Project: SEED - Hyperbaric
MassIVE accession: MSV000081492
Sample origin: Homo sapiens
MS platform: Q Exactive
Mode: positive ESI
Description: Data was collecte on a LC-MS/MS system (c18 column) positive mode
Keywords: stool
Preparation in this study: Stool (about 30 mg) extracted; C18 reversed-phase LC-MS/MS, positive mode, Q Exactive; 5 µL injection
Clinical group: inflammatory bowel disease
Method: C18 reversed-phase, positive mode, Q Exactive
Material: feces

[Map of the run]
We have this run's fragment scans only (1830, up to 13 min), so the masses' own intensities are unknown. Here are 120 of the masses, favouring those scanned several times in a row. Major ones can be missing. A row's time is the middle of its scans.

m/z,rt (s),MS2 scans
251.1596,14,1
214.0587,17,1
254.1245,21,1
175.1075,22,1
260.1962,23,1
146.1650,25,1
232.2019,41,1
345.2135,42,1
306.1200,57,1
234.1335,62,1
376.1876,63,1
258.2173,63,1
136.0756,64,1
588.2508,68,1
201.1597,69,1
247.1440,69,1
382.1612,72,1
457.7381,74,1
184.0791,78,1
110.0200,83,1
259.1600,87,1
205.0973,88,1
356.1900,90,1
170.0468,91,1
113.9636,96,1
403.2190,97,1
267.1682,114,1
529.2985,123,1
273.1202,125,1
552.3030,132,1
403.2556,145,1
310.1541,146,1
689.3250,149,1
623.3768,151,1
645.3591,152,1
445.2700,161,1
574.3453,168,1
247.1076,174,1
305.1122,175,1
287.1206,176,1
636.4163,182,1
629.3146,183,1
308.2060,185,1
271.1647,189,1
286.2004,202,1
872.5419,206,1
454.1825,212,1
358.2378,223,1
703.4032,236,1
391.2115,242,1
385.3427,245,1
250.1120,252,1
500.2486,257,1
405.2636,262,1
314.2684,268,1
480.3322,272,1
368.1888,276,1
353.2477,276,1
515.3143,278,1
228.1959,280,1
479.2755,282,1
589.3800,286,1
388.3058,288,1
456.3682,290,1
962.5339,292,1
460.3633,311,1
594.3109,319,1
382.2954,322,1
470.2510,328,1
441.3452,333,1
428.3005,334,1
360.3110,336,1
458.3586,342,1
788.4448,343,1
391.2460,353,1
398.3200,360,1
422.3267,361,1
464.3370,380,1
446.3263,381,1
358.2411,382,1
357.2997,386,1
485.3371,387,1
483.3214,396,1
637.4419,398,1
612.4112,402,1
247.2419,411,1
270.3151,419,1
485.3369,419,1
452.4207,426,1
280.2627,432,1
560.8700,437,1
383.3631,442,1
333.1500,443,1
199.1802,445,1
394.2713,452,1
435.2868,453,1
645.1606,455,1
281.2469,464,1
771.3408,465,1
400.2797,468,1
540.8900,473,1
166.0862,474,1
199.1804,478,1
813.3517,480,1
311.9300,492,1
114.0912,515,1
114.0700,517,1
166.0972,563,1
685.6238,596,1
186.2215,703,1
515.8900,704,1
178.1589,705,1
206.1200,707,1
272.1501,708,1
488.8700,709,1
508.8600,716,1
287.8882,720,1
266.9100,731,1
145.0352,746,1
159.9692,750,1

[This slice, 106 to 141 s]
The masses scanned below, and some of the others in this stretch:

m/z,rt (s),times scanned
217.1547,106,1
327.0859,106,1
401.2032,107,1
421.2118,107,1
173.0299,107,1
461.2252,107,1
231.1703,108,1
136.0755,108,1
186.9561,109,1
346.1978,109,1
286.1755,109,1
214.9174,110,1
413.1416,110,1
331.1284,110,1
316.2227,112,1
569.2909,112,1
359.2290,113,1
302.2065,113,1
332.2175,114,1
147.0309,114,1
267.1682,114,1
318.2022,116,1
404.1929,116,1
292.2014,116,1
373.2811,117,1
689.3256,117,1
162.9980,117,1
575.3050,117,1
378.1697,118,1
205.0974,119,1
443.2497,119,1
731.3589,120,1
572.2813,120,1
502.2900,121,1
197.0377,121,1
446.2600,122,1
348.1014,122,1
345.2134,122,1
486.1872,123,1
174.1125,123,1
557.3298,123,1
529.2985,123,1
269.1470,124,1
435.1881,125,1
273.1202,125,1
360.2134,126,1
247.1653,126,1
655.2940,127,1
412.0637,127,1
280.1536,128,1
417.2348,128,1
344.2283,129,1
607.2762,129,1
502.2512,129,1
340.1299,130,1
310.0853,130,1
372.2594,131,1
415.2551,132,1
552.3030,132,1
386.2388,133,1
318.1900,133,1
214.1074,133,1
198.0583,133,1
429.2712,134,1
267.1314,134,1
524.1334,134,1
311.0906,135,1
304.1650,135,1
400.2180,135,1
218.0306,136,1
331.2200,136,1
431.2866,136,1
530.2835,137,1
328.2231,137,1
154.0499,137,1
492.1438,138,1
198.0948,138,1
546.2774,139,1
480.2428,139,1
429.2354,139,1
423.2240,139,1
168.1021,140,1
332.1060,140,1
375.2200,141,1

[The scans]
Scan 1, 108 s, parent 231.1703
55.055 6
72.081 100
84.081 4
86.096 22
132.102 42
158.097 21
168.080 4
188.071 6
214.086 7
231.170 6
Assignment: C11H23N2O3+; most likely C11H22N2O3 as [M+H]+. No structure assigned. (p = 0.99). Likely class: Carboxylic acids and derivatives.
Assigned peaks:
  55.055 C4H7+ loss of C7H16N2O3
  72.081 C4H10N+ loss of C7H13NO3
  84.081 C5H10N+ loss of C6H13NO3
  86.096 C5H12N+ loss of C6H11NO3
  132.102 C6H14NO2+ loss of C5H9NO
  231.170 C11H23N2O3+ precursor
Ranked candidates for C11H22N2O3 [M+H]+:
  Valylleucine, CC(C)CC(NC(=O)C(N)C(C)C)C(=O)O: 0.18
  ValylIsoleucine, CCC(C)C(NC(=O)C(N)C(C)C)C(=O)O: 0.06
  not listed: 0.76

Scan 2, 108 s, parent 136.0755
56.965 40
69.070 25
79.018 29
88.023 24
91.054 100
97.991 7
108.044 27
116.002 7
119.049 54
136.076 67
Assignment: Ion formula C8H10NO+; adduct and structure open. May be an in-source fragment. (p = 1.00).
Assigned peaks:
  69.070 C5H9+ loss of C3HNO
  79.018 C5H3O+ loss of C3H7N
  91.054 C7H7+ loss of CH3NO
  108.044 C6H6NO+ loss of C2H4
  119.049 C8H7O+ loss of NH3
  136.076 C8H10NO+ precursor

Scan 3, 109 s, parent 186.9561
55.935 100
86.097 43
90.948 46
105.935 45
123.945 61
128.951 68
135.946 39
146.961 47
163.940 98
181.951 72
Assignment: Likely inorganic or metal-containing ion. (p = 0.80)

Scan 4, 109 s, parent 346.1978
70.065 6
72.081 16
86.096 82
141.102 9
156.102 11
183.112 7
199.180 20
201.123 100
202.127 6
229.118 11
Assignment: [M+H]+ of C15H27N3O6; a weak lead is Asp-Leu-Val, CC(C)CC(NC(=O)C(N)CC(=O)O)C(=O)NC(C(=O)O)C(C)C or something close to it. (p = 0.52).
Assigned peaks:
  70.065 C4H8N+
  72.081 C4H10N+
  86.096 C5H12N+
  141.102 C7H13N2O+
  156.102 C8H14NO2+ loss of C7H14N2O4
  183.112 C9H15N2O2+ loss of C6H13NO4
  199.180 C11H23N2O+ loss of C4H5NO5
  201.123 C9H17N2O3+ loss of C6H11NO3
  229.118 C10H17N2O4+ loss of C5H11NO2
Ranked candidates for C15H27N3O6 [M+H]+:
  Asp-Leu-Val, CC(C)CC(NC(=O)C(N)CC(=O)O)C(=O)NC(C(=O)O)C(C)C: 0.08
  Asp-Ile-Val, CCC(C)C(NC(=O)C(N)CC(=O)O)C(=O)NC(C(=O)O)C(C)C: 0.07
  not listed: 0.85

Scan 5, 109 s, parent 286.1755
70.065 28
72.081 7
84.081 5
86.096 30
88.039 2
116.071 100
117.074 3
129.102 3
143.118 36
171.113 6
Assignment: [M+H]+ of C13H23N3O4; a weak lead is Ala-Val-Pro, CC(N)C(=O)NC(C(=O)N1CCCC1C(=O)O)C(C)C or something close to it. (p = 0.51). Likely class: Carboxylic acids and derivatives.
Assigned peaks:
  70.065 C4H8N+
  72.081 C4H10N+
  84.081 C5H10N+
  86.096 C5H12N+
  116.071 C5H10NO2+ loss of C8H14N2O2
  143.118 C7H15N2O+ loss of C6H9NO3
  171.113 C8H15N2O2+ loss of C5H9NO2

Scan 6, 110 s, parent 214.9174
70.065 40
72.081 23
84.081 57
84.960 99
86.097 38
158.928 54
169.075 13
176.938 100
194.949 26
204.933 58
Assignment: Likely inorganic or metal-containing ion. (p = 0.80)

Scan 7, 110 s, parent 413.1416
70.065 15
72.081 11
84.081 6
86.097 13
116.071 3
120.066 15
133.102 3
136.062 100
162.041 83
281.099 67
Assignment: [M+H]+ of C15H20N6O8. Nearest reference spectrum N6-Threonylcarbamoyladenosine, CC(O)C(NC(=O)Nc1ncnc2c1ncn2C1OC(CO)C(O)C1O)C(=O)O; the fit is partial, so an isomer is as likely. (Nucleosides, nucleotides, and analogues / Purine nucleosides).
Assigned peaks:
  120.066 C4H10NO3+
  136.062 C5H6N5+
  162.041 C6H4N5O+

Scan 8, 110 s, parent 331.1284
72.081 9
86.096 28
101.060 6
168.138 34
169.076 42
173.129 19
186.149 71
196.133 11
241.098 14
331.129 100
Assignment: Ion formula probably C17H19N2O5+. This ion alone may not settle the call.

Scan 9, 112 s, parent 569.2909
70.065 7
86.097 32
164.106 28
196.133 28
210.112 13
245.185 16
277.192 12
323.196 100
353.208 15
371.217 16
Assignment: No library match. Formula: undetermined. Mass differences fit C12H20O10 to 245.185. Fragments with one fitting formula: 86.097 C5H12N+, 70.065 C4H8N+. Commonly read as 86.097 (leucine or isoleucine immonium), though other structures fit.

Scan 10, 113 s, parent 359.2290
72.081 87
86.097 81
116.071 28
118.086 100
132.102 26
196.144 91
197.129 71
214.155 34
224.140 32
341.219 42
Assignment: Ion formula probably C16H31N4O5+. This ion alone may not settle the call. (p = 0.88).
Assigned peaks:
  72.081 C4H10N+
  86.097 C5H12N+
  116.071 C5H10NO2+
  118.086 C5H12NO2+
  132.102 C6H14NO2+
  196.144 C10H18N3O+ loss of C6H13NO4
  197.129 C10H17N2O2+ loss of C6H14N2O3
  214.155 C10H20N3O2+ loss of C6H11NO3
  224.140 C11H18N3O2+ loss of C5H13NO3
  341.219 C16H29N4O4+ loss of H2O

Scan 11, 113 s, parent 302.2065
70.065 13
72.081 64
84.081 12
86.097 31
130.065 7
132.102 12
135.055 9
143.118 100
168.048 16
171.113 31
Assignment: C14H28N3O4+; most likely C14H27N3O4 as [M+H]+. No structure assigned. (p = 0.97).
Assigned peaks:
  70.065 C4H8N+
  72.081 C4H10N+
  84.081 C5H10N+
  86.097 C5H12N+
  130.065 C9H8N+
  132.102 C6H14NO2+ loss of C8H14N2O2
  135.055 C7H7N2O+
  143.118 C7H15N2O+ loss of C7H13NO3
  171.113 C8H15N2O2+ loss of C6H13NO2
Ranked candidates for C14H27N3O4 [M+H]+:
  Ala-Val-Ile, CCC(C)C(NC(=O)C(NC(=O)C(C)N)C(C)C)C(=O)O: 0.17
  Ala-Val-Leu, CC(C)CC(NC(=O)C(NC(=O)C(C)N)C(C)C)C(=O)O: 0.12
  not listed: 0.71

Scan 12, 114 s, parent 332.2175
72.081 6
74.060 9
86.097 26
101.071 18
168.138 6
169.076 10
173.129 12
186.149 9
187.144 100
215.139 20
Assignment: C15H30N3O5+; most likely C15H29N3O5 as [M+H]+. No structure assigned. (p = 0.97). Likely class: Carboxylic acids and derivatives.
Assigned peaks:
  72.081 C4H10N+
  74.060 C3H8NO+
  86.097 C5H12N+
  101.071 C4H9N2O+
  168.138 C10H18NO+ loss of C5H12N2O4
  169.076 C11H9N2+
  173.129 C8H17N2O2+ loss of C7H13NO3
  186.149 C10H20NO2+ loss of C5H10N2O3
  187.144 C9H19N2O2+ loss of C6H11NO3
  215.139 C10H19N2O3+ loss of C5H11NO2
Ranked candidates for C15H29N3O5 [M+H]+:
  Thr-Leu-Val, CC(C)CC(NC(=O)C(N)C(C)O)C(=O)NC(C(=O)O)C(C)C: 0.16
  Thr-Ile-Val, CCC(C)C(NC(=O)C(N)C(C)O)C(=O)NC(C(=O)O)C(C)C: 0.11
  not listed: 0.73

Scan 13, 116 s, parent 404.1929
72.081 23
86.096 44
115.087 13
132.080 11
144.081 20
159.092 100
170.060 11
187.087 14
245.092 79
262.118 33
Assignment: C19H26N5O5+; most likely C19H25N5O5 as [M+H]+. No structure assigned. (p = 0.93).
Assigned peaks:
  72.081 C4H10N+
  86.096 C5H12N+
  115.087 C5H11N2O+
  132.080 C9H10N+
  144.081 C10H10N+
  159.092 C10H11N2+
  170.060 C11H8NO+
  187.087 C11H11N2O+
  245.092 C13H13N2O3+ loss of C6H13N3O2
  262.118 C13H16N3O3+ loss of C6H10N2O2
Ranked candidates for C19H25N5O5 [M+H]+:
  CC(N)C(=O)NC(C)C(=O)NC(Cc1c[nH]c2ccccc12)C(=O)NCC(=O)O (in silico): 0.14
  not listed: 0.86

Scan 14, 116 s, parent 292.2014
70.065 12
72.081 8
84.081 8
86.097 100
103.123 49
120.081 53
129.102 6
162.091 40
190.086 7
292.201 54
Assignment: Ion formula probably C16H26N3O2+. (p = 0.87).
Assigned peaks:
  70.065 C4H8N+
  72.081 C4H10N+
  84.081 C5H10N+
  86.097 C5H12N+
  103.123 C5H15N2+ loss of C11H11NO2
  120.081 C8H10N+ loss of C8H16N2O2
  129.102 C6H13N2O+ loss of C10H13NO
  162.091 C10H12NO+ loss of C6H14N2O
  190.086 C11H12NO2+ loss of C5H14N2
  292.201 C16H26N3O2+ precursor

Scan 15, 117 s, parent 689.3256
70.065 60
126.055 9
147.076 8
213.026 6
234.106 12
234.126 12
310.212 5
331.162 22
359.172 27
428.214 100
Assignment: C31H45N8O10+; most likely C31H44N8O10 as [M+H]+. No structure assigned. (p = 0.92).
Assigned peaks:
  70.065 C4H8N+
  126.055 C6H8NO2+
  147.076 C5H11N2O3+
  213.026 C6H5N4O5+
  310.212 C16H28N3O3+
  428.214 C18H30N5O7+

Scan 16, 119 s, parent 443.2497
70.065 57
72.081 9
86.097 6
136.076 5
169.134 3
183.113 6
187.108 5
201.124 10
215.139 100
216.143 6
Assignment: C20H35N4O7+; most likely C20H34N4O7 as [M+H]+. No structure assigned. (p = 0.99).
Assigned peaks:
  70.065 C4H8N+
  72.081 C4H10N+
  86.097 C5H12N+
  136.076 C8H10NO+
  183.113 C9H15N2O2+
  187.108 C8H15N2O3+
  201.124 C9H17N2O3+
  215.139 C10H19N2O3+

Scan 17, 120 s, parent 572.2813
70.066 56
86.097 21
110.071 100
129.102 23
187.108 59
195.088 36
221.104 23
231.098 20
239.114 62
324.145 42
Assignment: C27H38N7O7+; most likely C27H37N7O7 as [M+H]+. No structure assigned. (p = 0.98).
Assigned peaks:
  70.066 C4H8N+
  86.097 C5H12N+
  110.071 C5H8N3+
  129.102 C6H13N2O+
  187.108 C8H15N2O3+
  195.088 C8H11N4O2+
  221.104 C10H13N4O2+
  231.098 C9H15N2O5+
  239.114 C10H15N4O3+
Ranked candidates for C27H37N7O7 [M+H]+:
  CC(NC(=O)C1CCCN1C(=O)C(Cc1ccccc1)NC(=O)C(NC(=O)C(N)Cc1cnc[nH]1)C(C)O)C(=O)O (in silico): 0.21
  not listed: 0.79

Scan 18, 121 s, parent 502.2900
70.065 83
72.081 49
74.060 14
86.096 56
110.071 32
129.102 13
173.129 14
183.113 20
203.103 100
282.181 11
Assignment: C22H40N5O8+; most likely C22H39N5O8 as [M+H]+. No structure assigned. (p = 0.96). Likely class: Polypeptides.
Assigned peaks:
  70.065 C4H8N+
  72.081 C4H10N+
  74.060 C3H8NO+
  86.096 C5H12N+
  110.071 C5H8N3+
  129.102 C6H13N2O+
  173.129 C8H17N2O2+
  183.113 C9H15N2O2+
  203.103 C8H15N2O4+
  282.181 C14H24N3O3+

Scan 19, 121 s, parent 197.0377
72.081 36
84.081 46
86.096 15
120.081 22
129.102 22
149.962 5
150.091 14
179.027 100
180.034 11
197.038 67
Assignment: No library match. Formula: undetermined. Mass differences fit H2O to 179.027.

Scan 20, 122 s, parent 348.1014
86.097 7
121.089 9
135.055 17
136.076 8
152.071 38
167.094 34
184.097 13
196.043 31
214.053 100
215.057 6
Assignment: Level 3: related to the [M+H]+ ion of 5-hydroxyomeprazole, COc1ccc2[nH]c(S(=O)Cc3ncc(CO)c(OC)c3C)nc2c1, with -CH2 (-14.0157 Da). (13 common, 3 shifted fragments) Formula C16H17N3O4S, [M+H]+. Suggests one CH2 fewer (demethylated form or lower homolog).
Assigned peaks:
  135.055 C7H7N2O+
  136.076 C8H10NO+
  152.071 C8H10NO2+ loss of C8H8N2O2S
  167.094 C9H13NO2+•
  184.097 C9H14NO3+ loss of C7H4N2OS
  196.043 C9H10NO2S+ loss of C7H8N2O2
  214.053 C9H12NO3S+ loss of C7H6N2O

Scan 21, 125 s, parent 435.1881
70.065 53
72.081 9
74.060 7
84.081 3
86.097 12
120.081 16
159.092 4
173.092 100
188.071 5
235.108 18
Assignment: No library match. Tentative formulas, best first: C20H27N4O7+ 0.11. Fragments with one fitting formula: 173.092 C7H13N2O3+, 120.081 C8H10N+, 86.097 C5H12N+, 74.060 C3H8NO+, 72.081 C4H10N+, 70.065 C4H8N+. Commonly read as 120.081 (phenylalanine immonium), 70.065 (proline immonium), though other structures fit.

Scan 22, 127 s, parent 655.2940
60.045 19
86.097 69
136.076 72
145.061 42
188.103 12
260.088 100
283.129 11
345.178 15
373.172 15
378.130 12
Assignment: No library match. Formula: undetermined. Fragments with one fitting formula: 145.061 C5H9N2O3+, 136.076 C8H10NO+, 86.097 C5H12N+, 60.045 C2H6NO+. Commonly read as 136.076 (tyrosine immonium), 86.097 (leucine or isoleucine immonium), though other structures fit.

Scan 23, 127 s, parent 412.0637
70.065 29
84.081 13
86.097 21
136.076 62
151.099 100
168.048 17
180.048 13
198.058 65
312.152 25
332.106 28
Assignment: C16H18N3O6S2+; most likely C16H17N3O6S2 as [M+H]+. No structure assigned. (p = 0.76).
Assigned peaks:
  70.065 C4H8N+
  84.081 C5H10N+
  86.097 C5H12N+
  136.076 C8H10NO+
  151.099 C9H13NO+•
  168.048 C8H10NOS+
  180.048 C9H10NOS+
  198.058 C9H12NO2S+
  332.106 C16H18N3O3S+ loss of SO3
Ranked candidates for C16H17N3O6S2 [M+H]+:
  COc1c(C)cnc(CS(=O)c2nc3ccc(OS(=O)(=O)O)cc3[nH]2)c1C (in silico): 0.21
  not listed: 0.79

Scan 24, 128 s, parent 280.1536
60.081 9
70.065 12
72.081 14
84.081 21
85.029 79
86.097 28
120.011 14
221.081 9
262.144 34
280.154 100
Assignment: Ion formula C15H22NO4+; adduct and structure open. (p = 0.99).
Assigned peaks:
  60.081 C3H10N+
  70.065 C4H8N+
  72.081 C4H10N+
  84.081 C5H10N+ loss of C10H12O4
  85.029 C4H5O2+ loss of C11H17NO2
  86.097 C5H12N+ loss of C10H10O4
  221.081 C12H13O4+ loss of C3H9N
  262.144 C15H20NO3+ loss of H2O
  280.154 C15H22NO4+ precursor

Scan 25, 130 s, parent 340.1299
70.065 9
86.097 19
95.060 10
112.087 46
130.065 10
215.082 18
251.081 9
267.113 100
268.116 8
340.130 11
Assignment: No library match. Tentative formulas, best first: C18H18N3O4+ 0.14. Fragments with one fitting formula: 130.065 C9H8N+, 112.087 C5H10N3+, 95.060 C5H7N2+, 86.097 C5H12N+, 70.065 C4H8N+. Commonly read as 86.097 (leucine or isoleucine immonium), though other structures fit.

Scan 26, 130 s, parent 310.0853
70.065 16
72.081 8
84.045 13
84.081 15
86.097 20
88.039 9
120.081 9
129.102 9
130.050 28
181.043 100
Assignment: C13H16N3O4S+; most likely C13H15N3O4S as [M+H]+. No structure assigned. (p = 0.80). Likely class: Carboxylic acids and derivatives.
Assigned peaks:
  70.065 C4H8N+
  72.081 C4H10N+
  84.045 C4H6NO+
  84.081 C5H10N+
  86.097 C5H12N+
  88.039 C3H6NO2+
  120.081 C8H10N+ loss of C5H6N2O4S
  130.050 C5H8NO3+ loss of C8H8N2OS
  181.043 C8H9N2OS+ loss of C5H7NO3

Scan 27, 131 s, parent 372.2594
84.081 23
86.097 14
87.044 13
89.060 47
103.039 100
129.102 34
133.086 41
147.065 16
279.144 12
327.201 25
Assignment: Ion formula probably C16H38NO8+. (p = 0.83).
Assigned peaks:
  87.044 C4H7O2+
  89.060 C4H9O2+
  103.039 C4H7O3+
  133.086 C6H13O3+
  147.065 C6H11O4+
  327.201 C14H31O8+ loss of C2H7N

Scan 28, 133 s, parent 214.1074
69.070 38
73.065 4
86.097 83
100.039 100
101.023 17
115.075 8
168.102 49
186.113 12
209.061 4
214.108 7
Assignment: [M+H-H2O]+ of C10H17NO5; probably 2-(3-carboxypropanoylamino)-3-methylpentanoic acid, CCC(C)C(NC(=O)CCC(=O)O)C(=O)O or a near isomer. (p = 0.84). Likely class: Carboxylic acids and derivatives.
Assigned peaks:
  69.070 C5H9+ loss of C5H7NO4
  86.097 C5H12N+ loss of C5H4O4
  100.039 C4H6NO2+ loss of C6H10O2
  101.023 C4H5O3+ loss of C6H11NO
  115.075 C6H11O2+ loss of C4H5NO2
  168.102 C9H14NO2+ loss of CH2O2
  186.113 C9H16NO3+ loss of CO
  214.108 C10H16NO4+ precursor

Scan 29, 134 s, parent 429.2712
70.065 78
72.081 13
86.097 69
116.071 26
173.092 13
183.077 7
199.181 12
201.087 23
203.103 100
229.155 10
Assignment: C20H37N4O6+; most likely C20H36N4O6 as [M+H]+. No structure assigned. (p = 0.84). Likely class: Polypeptides.
Assigned peaks:
  70.065 C4H8N+
  72.081 C4H10N+
  86.097 C5H12N+
  116.071 C5H10NO2+
  173.092 C7H13N2O3+
  183.077 C8H11N2O3+
  199.181 C11H23N2O+
  201.087 C8H13N2O4+
  203.103 C8H15N2O4+
  229.155 C11H21N2O3+

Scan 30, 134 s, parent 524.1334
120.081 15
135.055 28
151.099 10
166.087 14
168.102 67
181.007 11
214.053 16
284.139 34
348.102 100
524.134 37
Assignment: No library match. Tentative formulas, best first: C22H26N3O10S+ 0.39. Mass differences fit C6H8O6 to 348.102. Fragments with one fitting formula: 120.081 C8H10N+. Commonly read as 120.081 (phenylalanine immonium), though other structures fit.

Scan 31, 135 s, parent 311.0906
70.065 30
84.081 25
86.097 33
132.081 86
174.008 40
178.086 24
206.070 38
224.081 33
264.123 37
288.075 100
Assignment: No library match. Formula: undetermined. Fragments with one fitting formula: 132.081 C9H10N+, 86.097 C5H12N+, 84.081 C5H10N+, 70.065 C4H8N+. Commonly read as 86.097 (leucine or isoleucine immonium), 84.081 (lysine or pipecolate immonium), 70.065 (proline immonium), though other structures fit.

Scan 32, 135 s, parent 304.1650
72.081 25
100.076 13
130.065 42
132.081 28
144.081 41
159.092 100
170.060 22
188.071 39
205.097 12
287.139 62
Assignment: [M+H]+ of C16H21N3O3; probably tryptophylvaline, CC(C)C(NC(=O)C(N)Cc1c[nH]c2ccccc12)C(=O)O or a near isomer. (p = 0.73).
Assigned peaks:
  72.081 C4H10N+
  100.076 C5H10NO+
  130.065 C9H8N+ loss of C7H14N2O3
  132.081 C9H10N+ loss of C7H12N2O3
  144.081 C10H10N+ loss of C6H12N2O3
  159.092 C10H11N2+ loss of C6H11NO3
  170.060 C11H8NO+ loss of C5H14N2O2
  188.071 C11H10NO2+ loss of C5H12N2O
  205.097 C11H13N2O2+ loss of C5H9NO
  287.139 C16H19N2O3+ loss of NH3

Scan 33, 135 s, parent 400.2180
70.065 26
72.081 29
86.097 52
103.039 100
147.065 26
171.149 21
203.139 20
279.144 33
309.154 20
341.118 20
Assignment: Ion formula probably C16H34NO10+. (p = 0.59).
Assigned peaks:
  103.039 C4H7O3+
  147.065 C6H11O4+
  279.144 C12H23O7+ loss of C4H11NO3
  309.154 C13H25O8+ loss of C3H9NO2

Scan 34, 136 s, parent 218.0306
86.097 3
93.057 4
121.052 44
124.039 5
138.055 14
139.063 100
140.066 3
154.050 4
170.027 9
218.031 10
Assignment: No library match. Tentative formulas, best first: C8H12NO2S2+ 0.67. The first would be C8H11NO2S2 as [M+H]+. Assuming C8H12NO2S2+: assigned ions: 170.027 C7H8NO2S+, 138.055 C7H8NO2+, 124.039 C6H6NO2+.

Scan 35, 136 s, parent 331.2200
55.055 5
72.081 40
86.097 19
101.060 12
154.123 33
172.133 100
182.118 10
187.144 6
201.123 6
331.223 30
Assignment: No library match. Formula: undetermined. Fragments with one fitting formula: 101.060 C5H9O2+, 86.097 C5H12N+, 72.081 C4H10N+, 55.055 C4H7+. Commonly read as 86.097 (leucine or isoleucine immonium), though other structures fit.

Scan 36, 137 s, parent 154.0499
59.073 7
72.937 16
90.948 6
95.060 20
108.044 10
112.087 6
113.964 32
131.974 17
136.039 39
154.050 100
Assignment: [M+H]+ of C7H7NO3; a weak lead is 5-Aminosalicylic acid, Nc1ccc(O)c(C(=O)O)c1 or something close to it.

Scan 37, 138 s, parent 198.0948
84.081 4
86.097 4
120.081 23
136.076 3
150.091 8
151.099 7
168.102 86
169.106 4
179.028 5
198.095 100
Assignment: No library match. Formula: undetermined. Fragments with one fitting formula: 150.091 C9H12NO+, 120.081 C8H10N+. Commonly read as 120.081 (phenylalanine immonium), though other structures fit.

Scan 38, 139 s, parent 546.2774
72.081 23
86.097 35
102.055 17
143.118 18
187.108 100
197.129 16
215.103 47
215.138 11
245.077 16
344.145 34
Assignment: Ion formula probably C23H40N5O10+. (p = 0.52).
Assigned peaks:
  72.081 C4H10N+
  86.097 C5H12N+
  102.055 C4H8NO2+
  143.118 C7H15N2O+
  187.108 C8H15N2O3+
  197.129 C10H17N2O2+
  215.103 C9H15N2O4+
  245.077 C9H13N2O6+
  344.145 C14H22N3O7+

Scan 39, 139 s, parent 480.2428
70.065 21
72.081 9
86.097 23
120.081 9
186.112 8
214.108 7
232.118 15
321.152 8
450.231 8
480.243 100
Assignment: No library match. Formula: undetermined. Fragments with one fitting formula: 120.081 C8H10N+, 86.097 C5H12N+, 72.081 C4H10N+, 70.065 C4H8N+. Commonly read as 120.081 (phenylalanine immonium), 86.097 (leucine or isoleucine immonium), 70.065 (proline immonium), though other structures fit.

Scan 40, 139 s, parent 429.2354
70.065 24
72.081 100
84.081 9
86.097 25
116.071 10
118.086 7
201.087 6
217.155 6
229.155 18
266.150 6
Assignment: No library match. Formula: undetermined. Fragments with one fitting formula: 118.086 C5H12NO2+, 116.071 C5H10NO2+, 86.097 C5H12N+, 84.081 C5H10N+, 72.081 C4H10N+, 70.065 C4H8N+. Commonly read as 86.097 (leucine or isoleucine immonium), 70.065 (proline immonium), though other structures fit.

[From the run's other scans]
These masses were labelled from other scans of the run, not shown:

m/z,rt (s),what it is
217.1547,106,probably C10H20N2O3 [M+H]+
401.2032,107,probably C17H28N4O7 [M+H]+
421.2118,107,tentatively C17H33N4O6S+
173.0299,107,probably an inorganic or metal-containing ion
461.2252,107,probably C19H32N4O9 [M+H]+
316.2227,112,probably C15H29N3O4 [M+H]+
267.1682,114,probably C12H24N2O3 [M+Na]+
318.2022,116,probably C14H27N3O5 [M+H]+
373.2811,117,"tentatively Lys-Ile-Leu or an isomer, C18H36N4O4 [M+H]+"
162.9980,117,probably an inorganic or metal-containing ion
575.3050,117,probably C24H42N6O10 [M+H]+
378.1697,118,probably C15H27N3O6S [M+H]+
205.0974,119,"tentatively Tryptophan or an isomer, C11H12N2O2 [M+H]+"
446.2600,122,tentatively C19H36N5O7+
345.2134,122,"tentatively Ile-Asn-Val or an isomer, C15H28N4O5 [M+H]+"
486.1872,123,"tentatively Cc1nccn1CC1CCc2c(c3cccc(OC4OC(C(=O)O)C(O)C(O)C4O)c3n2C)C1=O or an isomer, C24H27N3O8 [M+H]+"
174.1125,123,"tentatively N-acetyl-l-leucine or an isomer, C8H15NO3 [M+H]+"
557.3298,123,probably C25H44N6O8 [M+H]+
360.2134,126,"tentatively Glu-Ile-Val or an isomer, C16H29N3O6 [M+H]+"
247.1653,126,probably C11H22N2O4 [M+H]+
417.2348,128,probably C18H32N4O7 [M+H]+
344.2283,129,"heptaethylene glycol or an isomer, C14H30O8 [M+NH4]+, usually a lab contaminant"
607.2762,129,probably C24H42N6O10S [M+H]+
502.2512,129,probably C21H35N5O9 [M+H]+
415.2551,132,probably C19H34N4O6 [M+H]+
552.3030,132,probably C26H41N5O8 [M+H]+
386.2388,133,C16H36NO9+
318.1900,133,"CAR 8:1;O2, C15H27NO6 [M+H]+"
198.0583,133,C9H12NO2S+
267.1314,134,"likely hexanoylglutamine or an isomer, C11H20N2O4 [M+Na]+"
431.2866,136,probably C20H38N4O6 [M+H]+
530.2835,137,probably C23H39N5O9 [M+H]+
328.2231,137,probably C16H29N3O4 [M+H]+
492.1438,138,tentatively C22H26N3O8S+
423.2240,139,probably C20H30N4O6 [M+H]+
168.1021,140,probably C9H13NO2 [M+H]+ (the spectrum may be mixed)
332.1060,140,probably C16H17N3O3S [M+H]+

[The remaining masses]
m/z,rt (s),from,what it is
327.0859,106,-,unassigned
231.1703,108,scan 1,probably C11H22N2O3 [M+H]+
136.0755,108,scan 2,C8H10NO+
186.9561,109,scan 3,probably an inorganic or metal-containing ion
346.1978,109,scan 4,"tentatively Asp-Leu-Val or an isomer, C15H27N3O6 [M+H]+"
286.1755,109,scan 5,"tentatively Ala-Val-Pro or an isomer, C13H23N3O4 [M+H]+"
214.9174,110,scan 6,probably an inorganic or metal-containing ion
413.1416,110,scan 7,"tentatively N6-Threonylcarbamoyladenosine or an isomer, C15H20N6O8 [M+H]+"
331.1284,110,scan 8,tentatively C17H19N2O5+
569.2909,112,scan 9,unassigned
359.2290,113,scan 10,tentatively C16H31N4O5+
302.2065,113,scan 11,probably C14H27N3O4 [M+H]+
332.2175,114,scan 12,probably C15H29N3O5 [M+H]+
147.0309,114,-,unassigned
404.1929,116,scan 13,probably C19H25N5O5 [M+H]+
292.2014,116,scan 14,tentatively C16H26N3O2+
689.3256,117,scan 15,probably C31H44N8O10 [M+H]+
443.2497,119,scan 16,probably C20H34N4O7 [M+H]+
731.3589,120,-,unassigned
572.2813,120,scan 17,probably C27H37N7O7 [M+H]+
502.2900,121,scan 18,probably C22H39N5O8 [M+H]+
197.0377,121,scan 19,unassigned
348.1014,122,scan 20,probably C16H17N3O4S [M+H]+
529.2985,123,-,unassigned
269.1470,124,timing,probably [M+Na]+ of the molecule that gives 247.1653 (C11H22N2O4)
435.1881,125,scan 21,unassigned
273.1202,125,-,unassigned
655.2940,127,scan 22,unassigned
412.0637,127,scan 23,probably C16H17N3O6S2 [M+H]+
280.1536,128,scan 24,C15H22NO4+
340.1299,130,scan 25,unassigned
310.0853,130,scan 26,probably C13H15N3O4S [M+H]+
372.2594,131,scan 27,tentatively C16H38NO8+
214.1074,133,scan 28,"likely 2-(3-carboxypropanoylamino)-3-methylpentanoic acid or an isomer, C10H17NO5 [M+H-H2O]+"
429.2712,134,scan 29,probably C20H36N4O6 [M+H]+
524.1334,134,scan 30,unassigned
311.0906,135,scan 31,unassigned
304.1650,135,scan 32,"likely tryptophylvaline or an isomer, C16H21N3O3 [M+H]+"
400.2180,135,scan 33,tentatively C16H34NO10+
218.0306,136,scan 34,unassigned
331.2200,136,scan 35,unassigned
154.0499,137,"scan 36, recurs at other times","tentatively 5-Aminosalicylic acid or an isomer, C7H7NO3 [M+H]+ (perhaps background, or a peak's tail)"
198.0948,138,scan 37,unassigned
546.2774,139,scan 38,tentatively C23H40N5O10+
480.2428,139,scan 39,unassigned
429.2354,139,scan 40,unassigned
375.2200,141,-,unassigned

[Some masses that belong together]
- At 126 s, 2 masses probably come from one molecule, C11H22N2O4: 247.1653 [M+H]+ and 269.1470 [M+Na]+.